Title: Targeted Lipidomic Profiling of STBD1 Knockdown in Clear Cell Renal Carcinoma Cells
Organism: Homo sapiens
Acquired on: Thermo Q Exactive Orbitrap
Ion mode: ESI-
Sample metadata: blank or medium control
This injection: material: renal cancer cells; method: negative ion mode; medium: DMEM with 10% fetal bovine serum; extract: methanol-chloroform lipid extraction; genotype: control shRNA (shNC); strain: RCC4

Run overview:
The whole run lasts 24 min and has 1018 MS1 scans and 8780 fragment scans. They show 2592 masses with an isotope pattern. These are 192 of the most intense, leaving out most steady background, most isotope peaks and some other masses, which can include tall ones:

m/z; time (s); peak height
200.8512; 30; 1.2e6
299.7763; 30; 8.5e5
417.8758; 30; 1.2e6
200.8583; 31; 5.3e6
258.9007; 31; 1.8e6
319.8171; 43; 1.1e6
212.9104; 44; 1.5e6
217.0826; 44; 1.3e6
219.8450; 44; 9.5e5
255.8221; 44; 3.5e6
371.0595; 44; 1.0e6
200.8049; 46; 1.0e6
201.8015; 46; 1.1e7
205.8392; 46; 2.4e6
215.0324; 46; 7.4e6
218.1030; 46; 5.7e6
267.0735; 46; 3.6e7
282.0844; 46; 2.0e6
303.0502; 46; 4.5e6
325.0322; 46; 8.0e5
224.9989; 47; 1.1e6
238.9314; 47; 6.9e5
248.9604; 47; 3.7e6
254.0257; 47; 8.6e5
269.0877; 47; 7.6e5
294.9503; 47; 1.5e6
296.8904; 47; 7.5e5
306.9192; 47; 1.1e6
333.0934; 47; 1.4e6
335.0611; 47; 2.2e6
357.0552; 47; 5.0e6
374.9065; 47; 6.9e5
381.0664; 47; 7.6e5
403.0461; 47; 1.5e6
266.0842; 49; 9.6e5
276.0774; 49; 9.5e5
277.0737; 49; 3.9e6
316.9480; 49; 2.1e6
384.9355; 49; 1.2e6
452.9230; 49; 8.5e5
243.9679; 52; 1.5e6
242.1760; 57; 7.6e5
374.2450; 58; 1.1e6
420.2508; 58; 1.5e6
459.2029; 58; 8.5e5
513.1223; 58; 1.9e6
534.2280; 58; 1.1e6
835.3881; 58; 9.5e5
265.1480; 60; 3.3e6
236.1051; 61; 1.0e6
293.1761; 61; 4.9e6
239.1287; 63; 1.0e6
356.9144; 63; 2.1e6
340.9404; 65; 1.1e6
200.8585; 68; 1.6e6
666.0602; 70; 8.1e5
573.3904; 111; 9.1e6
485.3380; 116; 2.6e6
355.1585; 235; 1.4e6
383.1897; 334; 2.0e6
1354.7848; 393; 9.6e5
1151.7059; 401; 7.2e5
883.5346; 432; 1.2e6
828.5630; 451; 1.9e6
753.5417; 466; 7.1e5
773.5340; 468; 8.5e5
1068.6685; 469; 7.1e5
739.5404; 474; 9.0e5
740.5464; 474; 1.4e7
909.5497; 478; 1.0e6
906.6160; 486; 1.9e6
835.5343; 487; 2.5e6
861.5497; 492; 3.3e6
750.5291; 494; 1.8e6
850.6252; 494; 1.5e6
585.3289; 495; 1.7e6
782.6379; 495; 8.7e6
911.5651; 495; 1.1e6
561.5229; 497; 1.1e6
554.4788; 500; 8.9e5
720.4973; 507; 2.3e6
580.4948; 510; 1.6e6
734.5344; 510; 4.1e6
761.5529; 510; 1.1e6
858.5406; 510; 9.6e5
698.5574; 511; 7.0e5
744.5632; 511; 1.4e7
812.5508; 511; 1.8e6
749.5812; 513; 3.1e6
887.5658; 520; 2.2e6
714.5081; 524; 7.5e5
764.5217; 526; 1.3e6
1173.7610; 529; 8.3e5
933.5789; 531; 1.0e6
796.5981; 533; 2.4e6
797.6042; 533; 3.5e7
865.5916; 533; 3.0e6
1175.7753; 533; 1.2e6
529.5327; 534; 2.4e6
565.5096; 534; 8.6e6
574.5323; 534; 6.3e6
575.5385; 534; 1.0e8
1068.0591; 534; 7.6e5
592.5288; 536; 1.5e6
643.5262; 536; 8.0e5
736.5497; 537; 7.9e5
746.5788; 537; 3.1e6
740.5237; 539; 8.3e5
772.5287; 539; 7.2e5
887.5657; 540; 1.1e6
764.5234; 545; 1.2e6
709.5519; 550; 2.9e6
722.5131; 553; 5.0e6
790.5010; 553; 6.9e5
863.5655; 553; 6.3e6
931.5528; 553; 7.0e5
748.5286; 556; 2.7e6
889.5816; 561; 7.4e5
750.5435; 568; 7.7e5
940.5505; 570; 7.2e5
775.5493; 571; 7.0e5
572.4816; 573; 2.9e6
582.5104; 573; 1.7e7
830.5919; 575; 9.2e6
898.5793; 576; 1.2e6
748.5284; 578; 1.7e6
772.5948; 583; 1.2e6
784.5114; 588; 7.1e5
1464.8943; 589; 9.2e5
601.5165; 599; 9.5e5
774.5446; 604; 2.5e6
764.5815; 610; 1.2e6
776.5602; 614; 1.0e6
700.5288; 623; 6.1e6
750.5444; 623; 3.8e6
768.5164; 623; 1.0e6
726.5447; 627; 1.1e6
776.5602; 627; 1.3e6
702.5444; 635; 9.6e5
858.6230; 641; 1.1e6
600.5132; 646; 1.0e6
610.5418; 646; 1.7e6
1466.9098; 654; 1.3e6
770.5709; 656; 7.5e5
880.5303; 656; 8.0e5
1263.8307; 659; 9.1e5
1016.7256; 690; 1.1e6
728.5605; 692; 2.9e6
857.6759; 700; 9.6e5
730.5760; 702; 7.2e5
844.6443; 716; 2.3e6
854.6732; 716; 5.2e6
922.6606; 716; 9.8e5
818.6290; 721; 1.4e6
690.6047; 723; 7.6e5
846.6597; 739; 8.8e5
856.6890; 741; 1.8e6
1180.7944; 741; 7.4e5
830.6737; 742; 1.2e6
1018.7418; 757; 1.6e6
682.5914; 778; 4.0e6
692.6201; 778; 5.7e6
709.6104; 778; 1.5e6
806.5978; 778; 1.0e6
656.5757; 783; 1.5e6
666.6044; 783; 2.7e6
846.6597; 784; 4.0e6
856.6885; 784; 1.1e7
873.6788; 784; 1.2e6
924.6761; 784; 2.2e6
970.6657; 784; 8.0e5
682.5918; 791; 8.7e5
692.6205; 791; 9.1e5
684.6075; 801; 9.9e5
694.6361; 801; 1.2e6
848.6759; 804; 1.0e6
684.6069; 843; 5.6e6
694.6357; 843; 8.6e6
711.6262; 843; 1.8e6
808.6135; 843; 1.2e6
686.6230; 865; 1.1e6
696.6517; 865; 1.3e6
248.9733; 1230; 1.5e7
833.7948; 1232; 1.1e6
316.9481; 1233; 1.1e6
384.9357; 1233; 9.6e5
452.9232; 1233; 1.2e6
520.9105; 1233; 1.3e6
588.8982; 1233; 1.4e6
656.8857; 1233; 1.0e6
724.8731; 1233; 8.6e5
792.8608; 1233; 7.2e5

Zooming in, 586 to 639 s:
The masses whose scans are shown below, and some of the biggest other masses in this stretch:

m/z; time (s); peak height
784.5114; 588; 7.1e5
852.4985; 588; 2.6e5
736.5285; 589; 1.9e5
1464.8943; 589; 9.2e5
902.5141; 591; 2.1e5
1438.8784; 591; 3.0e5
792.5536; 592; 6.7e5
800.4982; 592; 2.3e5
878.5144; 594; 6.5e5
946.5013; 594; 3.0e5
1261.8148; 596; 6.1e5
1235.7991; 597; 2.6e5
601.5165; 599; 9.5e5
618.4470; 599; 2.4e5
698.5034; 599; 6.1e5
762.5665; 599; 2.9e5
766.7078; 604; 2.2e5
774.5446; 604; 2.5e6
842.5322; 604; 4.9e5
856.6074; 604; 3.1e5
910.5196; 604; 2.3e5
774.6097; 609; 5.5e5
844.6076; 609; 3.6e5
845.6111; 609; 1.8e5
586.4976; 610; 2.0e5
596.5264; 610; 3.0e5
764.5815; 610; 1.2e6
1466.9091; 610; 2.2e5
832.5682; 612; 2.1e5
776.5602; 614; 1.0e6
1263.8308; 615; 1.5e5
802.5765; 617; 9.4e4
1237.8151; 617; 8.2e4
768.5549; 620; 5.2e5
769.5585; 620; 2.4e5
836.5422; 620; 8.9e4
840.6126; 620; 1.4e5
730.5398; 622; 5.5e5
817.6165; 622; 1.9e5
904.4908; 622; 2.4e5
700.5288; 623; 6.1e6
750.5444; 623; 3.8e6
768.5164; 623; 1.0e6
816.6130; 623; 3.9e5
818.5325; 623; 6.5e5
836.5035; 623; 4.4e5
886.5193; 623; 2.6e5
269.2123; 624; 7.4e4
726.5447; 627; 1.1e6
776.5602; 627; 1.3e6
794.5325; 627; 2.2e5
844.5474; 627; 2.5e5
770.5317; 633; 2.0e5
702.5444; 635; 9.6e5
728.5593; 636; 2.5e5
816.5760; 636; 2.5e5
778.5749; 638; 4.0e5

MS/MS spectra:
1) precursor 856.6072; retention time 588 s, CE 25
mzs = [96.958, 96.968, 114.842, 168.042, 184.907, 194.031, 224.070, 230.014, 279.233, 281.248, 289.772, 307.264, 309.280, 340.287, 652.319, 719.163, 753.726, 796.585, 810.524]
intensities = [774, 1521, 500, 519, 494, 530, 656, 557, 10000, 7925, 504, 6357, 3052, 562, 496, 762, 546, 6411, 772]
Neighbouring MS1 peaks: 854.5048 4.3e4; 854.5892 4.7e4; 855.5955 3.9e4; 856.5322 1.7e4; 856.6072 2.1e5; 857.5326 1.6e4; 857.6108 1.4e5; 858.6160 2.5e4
Fragments are those of a phosphatidylcholine. Mass fits PC 38:3, C46H86NO8P, as [M+HCOO]-.
Peak assignments: 194.031 C5H8NO7-; 224.070 C7H15NO5P-; 279.233 C18H31O2-; 281.248 C18H33O2-; 307.264 C20H35O2-; 309.280 C20H37O2-; 796.585 C45H83NO8P- (C2H4O2 lost)

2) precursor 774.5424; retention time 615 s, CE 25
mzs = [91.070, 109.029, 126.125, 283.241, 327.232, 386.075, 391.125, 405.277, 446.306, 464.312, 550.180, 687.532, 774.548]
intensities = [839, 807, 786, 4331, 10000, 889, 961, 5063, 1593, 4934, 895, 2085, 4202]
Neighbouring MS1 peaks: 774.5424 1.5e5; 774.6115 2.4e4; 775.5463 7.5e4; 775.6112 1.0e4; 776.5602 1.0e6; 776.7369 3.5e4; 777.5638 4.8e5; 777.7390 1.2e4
Ion C45H77NO7P-, likely [M-H]- of C45H78NO7P; structure open.
Peak assignments: 109.029 C6H5O2-; 327.232 C22H31O2-; 405.277 C21H42O5P-; 774.548 C45H77NO7P- precursor

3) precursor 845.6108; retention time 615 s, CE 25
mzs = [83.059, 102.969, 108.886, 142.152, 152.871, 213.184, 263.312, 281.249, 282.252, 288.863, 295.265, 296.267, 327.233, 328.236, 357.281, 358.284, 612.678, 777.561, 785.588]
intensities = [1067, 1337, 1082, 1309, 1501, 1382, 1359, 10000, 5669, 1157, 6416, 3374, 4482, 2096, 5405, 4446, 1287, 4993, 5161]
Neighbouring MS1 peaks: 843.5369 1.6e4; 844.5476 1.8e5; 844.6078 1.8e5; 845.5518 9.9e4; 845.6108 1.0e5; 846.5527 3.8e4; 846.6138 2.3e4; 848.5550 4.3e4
Tentative composition C46H87NO10P-. The selected precursor is its M+1 isotope peak.

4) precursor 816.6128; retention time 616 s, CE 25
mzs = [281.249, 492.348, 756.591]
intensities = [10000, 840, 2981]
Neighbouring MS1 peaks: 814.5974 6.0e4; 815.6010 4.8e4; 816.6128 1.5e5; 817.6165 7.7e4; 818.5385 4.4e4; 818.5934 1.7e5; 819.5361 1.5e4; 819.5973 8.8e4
Ion C45H87NO9P-, likely [M+HCOO]- of C44H86NO7P; structure open.
Peak assignments: 281.249 C18H33O2-; 756.591 C43H83NO7P- (C2H4O2 lost)

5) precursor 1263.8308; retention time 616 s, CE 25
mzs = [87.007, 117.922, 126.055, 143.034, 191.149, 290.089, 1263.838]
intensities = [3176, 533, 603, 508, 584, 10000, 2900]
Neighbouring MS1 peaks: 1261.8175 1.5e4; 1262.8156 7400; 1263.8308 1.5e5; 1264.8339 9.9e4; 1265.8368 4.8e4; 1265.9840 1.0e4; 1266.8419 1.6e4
Ion C65H119N2O21-, likely [M-H]- of C65H120N2O21; structure open. Likely class: Sphingolipids.
Peak assignments: 126.055 C6H8NO2-; 143.034 C6H7O4-; 290.089 C11H16NO8-; 1263.838 C65H119N2O21- precursor
Candidates for C65H120N2O21 [M-H]-, with the chance of each: GM3 d18:1/24:0, CCCCCCCCCCCCCC=CC(O)C(COC1OC(CO)C(OC2OC(CO)C(O)C(OC3(C(=O)O)CC(O)C(NC(C)=O)C(C(O)C(O)CO)O3)C2O)C(O)C1O)NC(=O)CCCCCCCCCCCCCCCCCCCCCCC (0.28); GM3 d20:1/22:0, CCCCCCCCCCCCCCCC=CC(O)C(COC1OC(CO)C(OC2OC(CO)C(O)C(OC3(C(=O)O)CC(O)C(NC(C)=O)C(C(O)C(O)CO)O3)C2O)C(O)C1O)NC(=O)CCCCCCCCCCCCCCCCCCCCC (0.10); something else (0.62)

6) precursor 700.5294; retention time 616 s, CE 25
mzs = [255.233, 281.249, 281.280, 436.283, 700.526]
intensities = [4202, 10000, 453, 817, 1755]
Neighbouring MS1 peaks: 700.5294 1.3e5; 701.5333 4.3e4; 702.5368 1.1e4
Ion formula C39H75NO7P-; adduct and structure open.
Peak assignments: 255.233 C16H31O2-; 281.249 C18H33O2-; 436.283 C21H43NO6P-; 700.526 C39H75NO7P- precursor

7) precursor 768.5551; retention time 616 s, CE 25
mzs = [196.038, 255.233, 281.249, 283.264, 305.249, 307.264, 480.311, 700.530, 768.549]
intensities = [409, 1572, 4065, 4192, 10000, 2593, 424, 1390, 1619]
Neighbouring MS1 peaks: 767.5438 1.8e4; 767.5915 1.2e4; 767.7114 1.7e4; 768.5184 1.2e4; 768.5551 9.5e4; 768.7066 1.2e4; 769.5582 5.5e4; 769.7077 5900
Lipid: PE 38:3 (C43H80NO8P, [M-H]-). Only the total of carbons and double bonds is known.
Peak assignments: 196.038 C5H11NO5P-; 255.233 C16H31O2-; 281.249 C18H33O2-; 283.264 C18H35O2-; 305.249 C20H33O2-; 307.264 C20H35O2-; 700.530 C39H75NO7P- (C4H4O lost); 768.549 C43H79NO8P- precursor

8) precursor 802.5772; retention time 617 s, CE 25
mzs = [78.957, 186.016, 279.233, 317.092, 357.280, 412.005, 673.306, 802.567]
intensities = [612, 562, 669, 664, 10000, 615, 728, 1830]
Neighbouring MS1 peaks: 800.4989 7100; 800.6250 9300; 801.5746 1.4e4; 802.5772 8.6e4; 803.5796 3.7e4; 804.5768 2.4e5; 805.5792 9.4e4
Ion C47H81NO7P-, likely [M-H]- of C47H82NO7P; structure open. Likely class: Glycerophospholipids. A better scan would help confirm this.
Peak assignments: 279.233 C18H31O2-; 357.280 C24H37O2-; 802.567 C47H81NO7P- precursor

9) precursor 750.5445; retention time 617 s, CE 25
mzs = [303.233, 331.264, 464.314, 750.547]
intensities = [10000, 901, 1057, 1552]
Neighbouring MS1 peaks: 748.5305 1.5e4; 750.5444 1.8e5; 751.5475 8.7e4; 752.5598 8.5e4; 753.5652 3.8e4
Ion formula C43H77NO7P-; adduct and structure open.
Peak assignments: 303.233 C20H31O2-; 331.264 C22H35O2-; 464.314 C23H47NO6P-; 750.547 C43H77NO7P- precursor

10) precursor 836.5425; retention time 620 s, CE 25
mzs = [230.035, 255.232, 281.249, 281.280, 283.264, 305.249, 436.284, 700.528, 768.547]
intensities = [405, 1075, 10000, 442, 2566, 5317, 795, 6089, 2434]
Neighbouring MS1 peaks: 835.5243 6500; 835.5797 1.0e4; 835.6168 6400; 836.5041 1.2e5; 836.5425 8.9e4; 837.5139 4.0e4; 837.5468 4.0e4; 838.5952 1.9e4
Appears at about the same time as scan 7, and together they fit one molecule, C43H80NO8P, as [M-H]- there and [M-H+HCOONa]- here. That would make the ion C44H80NNaO10P-.
Peak assignments: 255.232 C16H31O2-; 281.249 C18H33O2-; 283.264 C18H35O2-; 305.249 C20H33O2-; 700.528 C39H75NO7P-

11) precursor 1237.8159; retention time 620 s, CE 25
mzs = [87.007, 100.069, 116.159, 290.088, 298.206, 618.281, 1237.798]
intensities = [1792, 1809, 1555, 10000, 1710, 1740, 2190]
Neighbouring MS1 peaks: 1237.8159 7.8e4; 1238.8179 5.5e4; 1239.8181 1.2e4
Tentatively GM3 d18:0/22:0, CCCCCCCCCCCCCCCCCCCCCC(=O)NC(COC1OC(CO)C(OC2OC(CO)C(O)C(OC3(C(=O)O)CC(O)C(NC(C)=O)C(C(O)C(O)CO)O3)C2O)C(O)C1O)C(O)CCCCCCCCCCCCCCC or a related isomer (C63H118N2O21, [M-H]-).
Peak assignments: 290.088 C11H16NO8-; 298.206 C19H26N2O-•
Candidates for C63H118N2O21 [M-H]-, with the chance of each: GM3 d18:0/22:0, CCCCCCCCCCCCCCCCCCCCCC(=O)NC(COC1OC(CO)C(OC2OC(CO)C(O)C(OC3(C(=O)O)CC(O)C(NC(C)=O)C(C(O)C(O)CO)O3)C2O)C(O)C1O)C(O)CCCCCCCCCCCCCCC (0.38); GM3 d20:0/20:0, CCCCCCCCCCCCCCCCCCCC(=O)NC(COC1OC(CO)C(OC2OC(CO)C(O)C(OC3(C(=O)O)CC(O)C(NC(C)=O)C(C(O)C(O)CO)O3)C2O)C(O)C1O)C(O)CCCCCCCCCCCCCCCCC (0.19); something else (0.43)

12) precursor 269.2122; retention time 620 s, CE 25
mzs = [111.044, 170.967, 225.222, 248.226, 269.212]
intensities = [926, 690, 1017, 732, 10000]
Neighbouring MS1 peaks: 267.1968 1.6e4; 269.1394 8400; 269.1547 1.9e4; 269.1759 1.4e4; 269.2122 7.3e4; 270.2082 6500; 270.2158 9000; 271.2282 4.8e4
Ion formula C16H29O3-; adduct and structure open.
Peak assignments: 111.044 C6H7O2-; 225.222 C15H29O- (CO2 lost); 269.212 C16H29O3- precursor
Candidates for C16H30O3 [M-H]-, with the chance of each: 3-oxopalmitic acid, CCCCCCCCCCCCCC(=O)CC(=O)O (0.15); 4-keto palmitic acid, CCCCCCCCCCCCC(=O)CCC(=O)O (0.04); something else (0.81)

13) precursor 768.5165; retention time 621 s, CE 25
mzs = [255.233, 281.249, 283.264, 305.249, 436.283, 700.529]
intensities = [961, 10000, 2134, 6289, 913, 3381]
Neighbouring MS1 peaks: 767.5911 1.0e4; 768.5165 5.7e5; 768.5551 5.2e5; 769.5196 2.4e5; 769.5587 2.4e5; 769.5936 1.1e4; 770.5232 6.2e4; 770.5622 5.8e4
Probably PE O-34:2, C39H76NO7P, as [M-H+HCOONa]-. This ion alone may not settle the call.
Peak assignments: 255.233 C16H31O2-; 281.249 C18H33O2-; 283.264 C18H35O2-; 305.249 C20H33O2-; 436.283 C21H43NO6P-; 700.529 C39H75NO7P- (CHNaO2 lost)

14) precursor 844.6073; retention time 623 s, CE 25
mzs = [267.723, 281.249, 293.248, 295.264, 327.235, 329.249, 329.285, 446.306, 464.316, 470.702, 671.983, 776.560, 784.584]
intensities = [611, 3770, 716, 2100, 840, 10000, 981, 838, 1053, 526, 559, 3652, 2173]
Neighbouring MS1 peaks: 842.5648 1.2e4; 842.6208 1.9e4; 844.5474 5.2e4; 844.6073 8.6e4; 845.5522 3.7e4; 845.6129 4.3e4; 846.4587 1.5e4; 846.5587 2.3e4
[M+HCOO]- of PC 18:1_19:1, C45H86NO8P (rule-based lipid annotation).
Peak assignments: 281.249 C18H33O2-; 293.248 C19H33O2-; 295.264 C19H35O2-; 329.249 C22H33O2-; 329.285 C23H37O-; 446.306 C30H40NO2-; 464.316 C30H42NO3-; 776.560 C45H79NO7P-; 784.584 C44H83NO8P- (C2H4O2 lost)

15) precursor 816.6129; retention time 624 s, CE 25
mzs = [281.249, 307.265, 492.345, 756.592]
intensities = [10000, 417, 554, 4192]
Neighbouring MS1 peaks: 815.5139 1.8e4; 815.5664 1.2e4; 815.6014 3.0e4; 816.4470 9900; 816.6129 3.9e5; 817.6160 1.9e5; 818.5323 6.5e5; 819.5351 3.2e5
Ion C45H87NO9P-, likely [M+HCOO]- of C44H86NO7P; structure open.
Peak assignments: 281.249 C18H33O2-; 307.265 C20H35O2-; 492.345 C25H51NO6P-; 756.592 C43H83NO7P- (C2H4O2 lost)

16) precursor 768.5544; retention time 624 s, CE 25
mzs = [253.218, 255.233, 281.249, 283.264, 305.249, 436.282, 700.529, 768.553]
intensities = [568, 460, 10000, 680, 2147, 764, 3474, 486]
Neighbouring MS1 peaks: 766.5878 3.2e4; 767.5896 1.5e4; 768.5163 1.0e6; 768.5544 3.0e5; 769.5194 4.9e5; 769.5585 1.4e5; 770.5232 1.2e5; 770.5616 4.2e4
Tentative composition C43H79NO8P-. This ion alone may not settle the call. The spectrum may be mixed.
Peak assignments: 253.218 C16H29O2-; 255.233 C16H31O2-; 281.249 C18H33O2-; 283.264 C18H35O2-; 305.249 C20H33O2-; 436.282 C21H43NO6P-; 700.529 C39H75NO7P- (C4H4O lost); 768.553 C43H79NO8P- precursor

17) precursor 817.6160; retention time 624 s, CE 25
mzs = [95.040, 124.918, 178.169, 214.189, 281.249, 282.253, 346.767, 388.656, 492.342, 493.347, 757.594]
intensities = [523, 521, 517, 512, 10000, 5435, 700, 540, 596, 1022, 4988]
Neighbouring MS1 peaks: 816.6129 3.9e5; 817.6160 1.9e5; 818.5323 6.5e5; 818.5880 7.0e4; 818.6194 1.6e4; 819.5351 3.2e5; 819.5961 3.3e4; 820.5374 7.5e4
Ion formula C45H87NO9P-; adduct and structure open. The selected precursor is its M+1 isotope peak.

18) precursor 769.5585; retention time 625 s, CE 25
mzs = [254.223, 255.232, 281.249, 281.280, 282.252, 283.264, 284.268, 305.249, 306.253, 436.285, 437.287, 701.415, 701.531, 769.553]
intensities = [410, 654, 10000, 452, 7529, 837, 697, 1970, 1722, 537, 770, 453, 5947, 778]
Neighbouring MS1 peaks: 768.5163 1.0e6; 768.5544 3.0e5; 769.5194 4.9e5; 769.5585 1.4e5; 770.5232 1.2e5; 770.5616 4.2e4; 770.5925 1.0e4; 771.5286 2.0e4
Ion formula C43H79NO8P-; adduct and structure open. The selected precursor is its M+1 isotope peak. The spectrum may be mixed.

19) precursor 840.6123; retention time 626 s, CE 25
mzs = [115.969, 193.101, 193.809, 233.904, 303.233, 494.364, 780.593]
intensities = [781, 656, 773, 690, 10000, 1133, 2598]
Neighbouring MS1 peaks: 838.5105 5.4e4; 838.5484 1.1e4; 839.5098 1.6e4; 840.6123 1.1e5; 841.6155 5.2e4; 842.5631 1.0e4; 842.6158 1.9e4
Ion C47H87NO9P-, likely [M+HCOO]- of C46H86NO7P; structure open. Likely class: Glycerophospholipids.
Peak assignments: 303.233 C20H31O2-

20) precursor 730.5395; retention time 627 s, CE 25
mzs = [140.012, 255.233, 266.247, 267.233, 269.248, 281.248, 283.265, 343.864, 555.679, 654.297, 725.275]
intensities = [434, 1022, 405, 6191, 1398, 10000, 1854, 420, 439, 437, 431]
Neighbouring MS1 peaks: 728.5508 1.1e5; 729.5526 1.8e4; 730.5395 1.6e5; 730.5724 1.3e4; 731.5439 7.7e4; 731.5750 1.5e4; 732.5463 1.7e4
[M-H]- of PE 35:1, C40H78NO8P (rule-based lipid annotation).
Peak assignments: 140.012 C2H7NO4P-; 255.233 C16H31O2-; 267.233 C17H31O2-; 269.248 C17H33O2-; 281.248 C18H33O2-; 283.265 C18H35O2-

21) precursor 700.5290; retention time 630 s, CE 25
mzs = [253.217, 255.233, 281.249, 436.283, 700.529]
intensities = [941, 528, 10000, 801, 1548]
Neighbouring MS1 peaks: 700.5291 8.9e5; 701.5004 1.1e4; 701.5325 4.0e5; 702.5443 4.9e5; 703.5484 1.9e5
Appears at about the same time as scan 13, and together they fit one molecule, C39H76NO7P, as [M-H+HCOONa]- there and [M-H]- here. So this ion is probably C39H75NO7P-.
Peak assignments: 253.217 C16H29O2-; 255.233 C16H31O2-; 281.249 C18H33O2-; 436.283 C21H43NO6P-; 700.529 C39H75NO7P- precursor

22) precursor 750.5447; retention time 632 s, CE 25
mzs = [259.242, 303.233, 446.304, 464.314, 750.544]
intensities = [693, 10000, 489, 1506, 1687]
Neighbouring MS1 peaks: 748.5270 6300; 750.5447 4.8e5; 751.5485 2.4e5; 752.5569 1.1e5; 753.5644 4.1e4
Ion formula C43H77NO7P-; adduct and structure open. Likely class: Glycerophospholipids.
Peak assignments: 259.242 C19H31-; 303.233 C20H31O2-; 446.304 C23H45NO5P-; 464.314 C23H47NO6P-; 750.544 C43H77NO7P- precursor

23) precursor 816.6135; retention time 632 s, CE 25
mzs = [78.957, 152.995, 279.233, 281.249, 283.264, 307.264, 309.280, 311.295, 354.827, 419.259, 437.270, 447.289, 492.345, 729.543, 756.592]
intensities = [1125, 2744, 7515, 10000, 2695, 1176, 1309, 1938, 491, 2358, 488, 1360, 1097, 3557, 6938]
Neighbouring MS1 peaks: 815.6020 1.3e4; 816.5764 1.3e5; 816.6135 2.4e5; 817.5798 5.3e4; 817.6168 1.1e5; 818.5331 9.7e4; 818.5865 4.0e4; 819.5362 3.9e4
Tentatively the lipid PC O-36:2 (C44H86NO7P, [M+HCOO]-).
Peak assignments: 279.233 C18H31O2-; 281.249 C18H33O2-; 283.264 C18H35O2-; 307.264 C20H35O2-; 309.280 C20H37O2-; 311.295 C20H39O2-; 419.259 C28H35O3-; 437.270 C28H37O4-; 447.289 C30H39O3-; 492.345 C25H51NO6P-; 729.543 C41H78O8P- (C4H9NO lost); 756.592 C43H83NO7P- (C2H4O2 lost)

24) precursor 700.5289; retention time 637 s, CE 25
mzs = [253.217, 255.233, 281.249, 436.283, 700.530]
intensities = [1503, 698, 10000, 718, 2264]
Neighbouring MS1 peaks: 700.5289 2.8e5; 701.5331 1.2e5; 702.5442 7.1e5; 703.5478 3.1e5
This mass peaks at the same time as that of scan 13, and together they fit one molecule, C39H76NO7P, as [M-H+HCOONa]- there and [M-H]- here. So this ion is probably C39H75NO7P-.
Peak assignments: 253.217 C16H29O2-; 255.233 C16H31O2-; 281.249 C18H33O2-; 436.283 C21H43NO6P-; 700.530 C39H75NO7P- precursor

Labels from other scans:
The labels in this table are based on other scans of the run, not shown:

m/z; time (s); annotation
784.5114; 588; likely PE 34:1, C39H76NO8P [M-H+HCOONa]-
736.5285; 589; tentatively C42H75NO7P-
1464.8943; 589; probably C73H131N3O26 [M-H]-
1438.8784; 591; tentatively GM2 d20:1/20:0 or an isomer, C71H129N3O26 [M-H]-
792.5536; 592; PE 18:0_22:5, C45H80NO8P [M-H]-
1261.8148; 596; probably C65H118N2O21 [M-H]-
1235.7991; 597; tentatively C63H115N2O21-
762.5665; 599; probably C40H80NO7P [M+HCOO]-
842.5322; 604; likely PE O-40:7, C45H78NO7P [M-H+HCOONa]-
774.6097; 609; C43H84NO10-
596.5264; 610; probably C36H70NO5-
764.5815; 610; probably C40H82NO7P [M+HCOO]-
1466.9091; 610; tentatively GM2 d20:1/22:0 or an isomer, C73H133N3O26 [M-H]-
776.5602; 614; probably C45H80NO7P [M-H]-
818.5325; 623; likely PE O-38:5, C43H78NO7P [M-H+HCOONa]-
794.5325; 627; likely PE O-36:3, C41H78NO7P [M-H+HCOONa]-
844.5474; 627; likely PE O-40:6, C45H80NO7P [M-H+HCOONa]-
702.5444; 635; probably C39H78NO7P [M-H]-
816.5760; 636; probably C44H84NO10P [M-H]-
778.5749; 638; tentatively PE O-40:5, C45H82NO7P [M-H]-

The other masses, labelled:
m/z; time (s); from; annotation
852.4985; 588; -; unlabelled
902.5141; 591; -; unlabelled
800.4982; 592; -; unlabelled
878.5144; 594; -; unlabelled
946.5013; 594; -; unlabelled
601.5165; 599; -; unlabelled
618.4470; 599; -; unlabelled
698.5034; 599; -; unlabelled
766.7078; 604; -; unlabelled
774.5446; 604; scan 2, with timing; probably [M-H]- of the molecule that gives 842.5322 (likely PE O-40:7)
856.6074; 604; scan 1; PC 38:3, C46H86NO8P [M+HCOO]-
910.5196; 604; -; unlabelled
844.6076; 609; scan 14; PC 18:1_19:1, C45H86NO8P [M+HCOO]-
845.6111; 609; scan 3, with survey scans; probably an isotope peak of 844.6076
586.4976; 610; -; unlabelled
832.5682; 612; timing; probably [M+HCOO+HCOONa]- of the molecule that gives 764.5815 (C40H82NO7P)
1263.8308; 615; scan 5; probably C65H120N2O21 [M-H]-
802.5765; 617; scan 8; probably C47H82NO7P [M-H]-
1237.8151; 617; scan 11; tentatively GM3 d18:0/22:0 or an isomer, C63H118N2O21 [M-H]-
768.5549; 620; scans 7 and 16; PE 38:3, C43H80NO8P [M-H]-
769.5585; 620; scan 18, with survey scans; probably an isotope peak of 768.5549
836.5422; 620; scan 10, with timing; probably [M-H+HCOONa]- of the molecule that gives 768.5549 (PE 38:3)
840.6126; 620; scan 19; probably C46H86NO7P [M+HCOO]-
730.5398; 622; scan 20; PE 35:1, C40H78NO8P [M-H]-
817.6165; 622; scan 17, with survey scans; probably an isotope peak of 816.6130
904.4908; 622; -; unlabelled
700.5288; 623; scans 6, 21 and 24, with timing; probably [M-H]- of the molecule that gives 768.5164 (likely PE O-34:2)
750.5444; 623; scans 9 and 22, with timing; probably [M-H]- of the molecule that gives 818.5325 (likely PE O-38:5)
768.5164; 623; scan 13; likely PE O-34:2, C39H76NO7P [M-H+HCOONa]-
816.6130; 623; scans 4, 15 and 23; tentatively PC O-36:2, C44H86NO7P [M+HCOO]-
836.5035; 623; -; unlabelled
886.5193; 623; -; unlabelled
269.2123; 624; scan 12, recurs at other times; C16H29O3- (perhaps background, or a peak's tail)
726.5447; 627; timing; probably [M-H]- of the molecule that gives 794.5325 (likely PE O-36:3)
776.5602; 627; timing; probably [M-H]- of the molecule that gives 844.5474 (likely PE O-40:6)
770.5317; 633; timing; probably [M-H+HCOONa]- of the molecule that gives 702.5444 (C39H78NO7P)
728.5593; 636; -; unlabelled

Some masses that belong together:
- At 604 s, 2 masses probably come from one molecule, likely PE O-40:7 (C45H78NO7P): 842.5322 [M-H+HCOONa]- and 774.5446 [M-H]-.
- At 610 s, 2 masses probably come from one molecule, C40H82NO7P: 764.5815 [M+HCOO]- and 832.5682 [M+HCOO+HCOONa]-.
- At 620 s, 2 masses probably come from one molecule, PE 38:3 (C43H80NO8P): 768.5549 [M-H]- and 836.5422 [M-H+HCOONa]-.
- At 623 s, 2 masses probably come from one molecule, likely PE O-34:2 (C39H76NO7P): 768.5164 [M-H+HCOONa]- and 700.5288 [M-H]-.
- At 623 s, 2 masses probably come from one molecule, likely PE O-38:5 (C43H78NO7P): 818.5325 [M-H+HCOONa]- and 750.5444 [M-H]-.
- At 627 s, 2 masses probably come from one molecule, likely PE O-40:6 (C45H80NO7P): 844.5474 [M-H+HCOONa]- and 776.5602 [M-H]-.
- At 627 s, 2 masses probably come from one molecule, likely PE O-36:3 (C41H78NO7P): 794.5325 [M-H+HCOONa]- and 726.5447 [M-H]-.
- At 635 s, 2 masses probably come from one molecule, C39H78NO7P: 702.5444 [M-H]- and 770.5317 [M-H+HCOONa]-.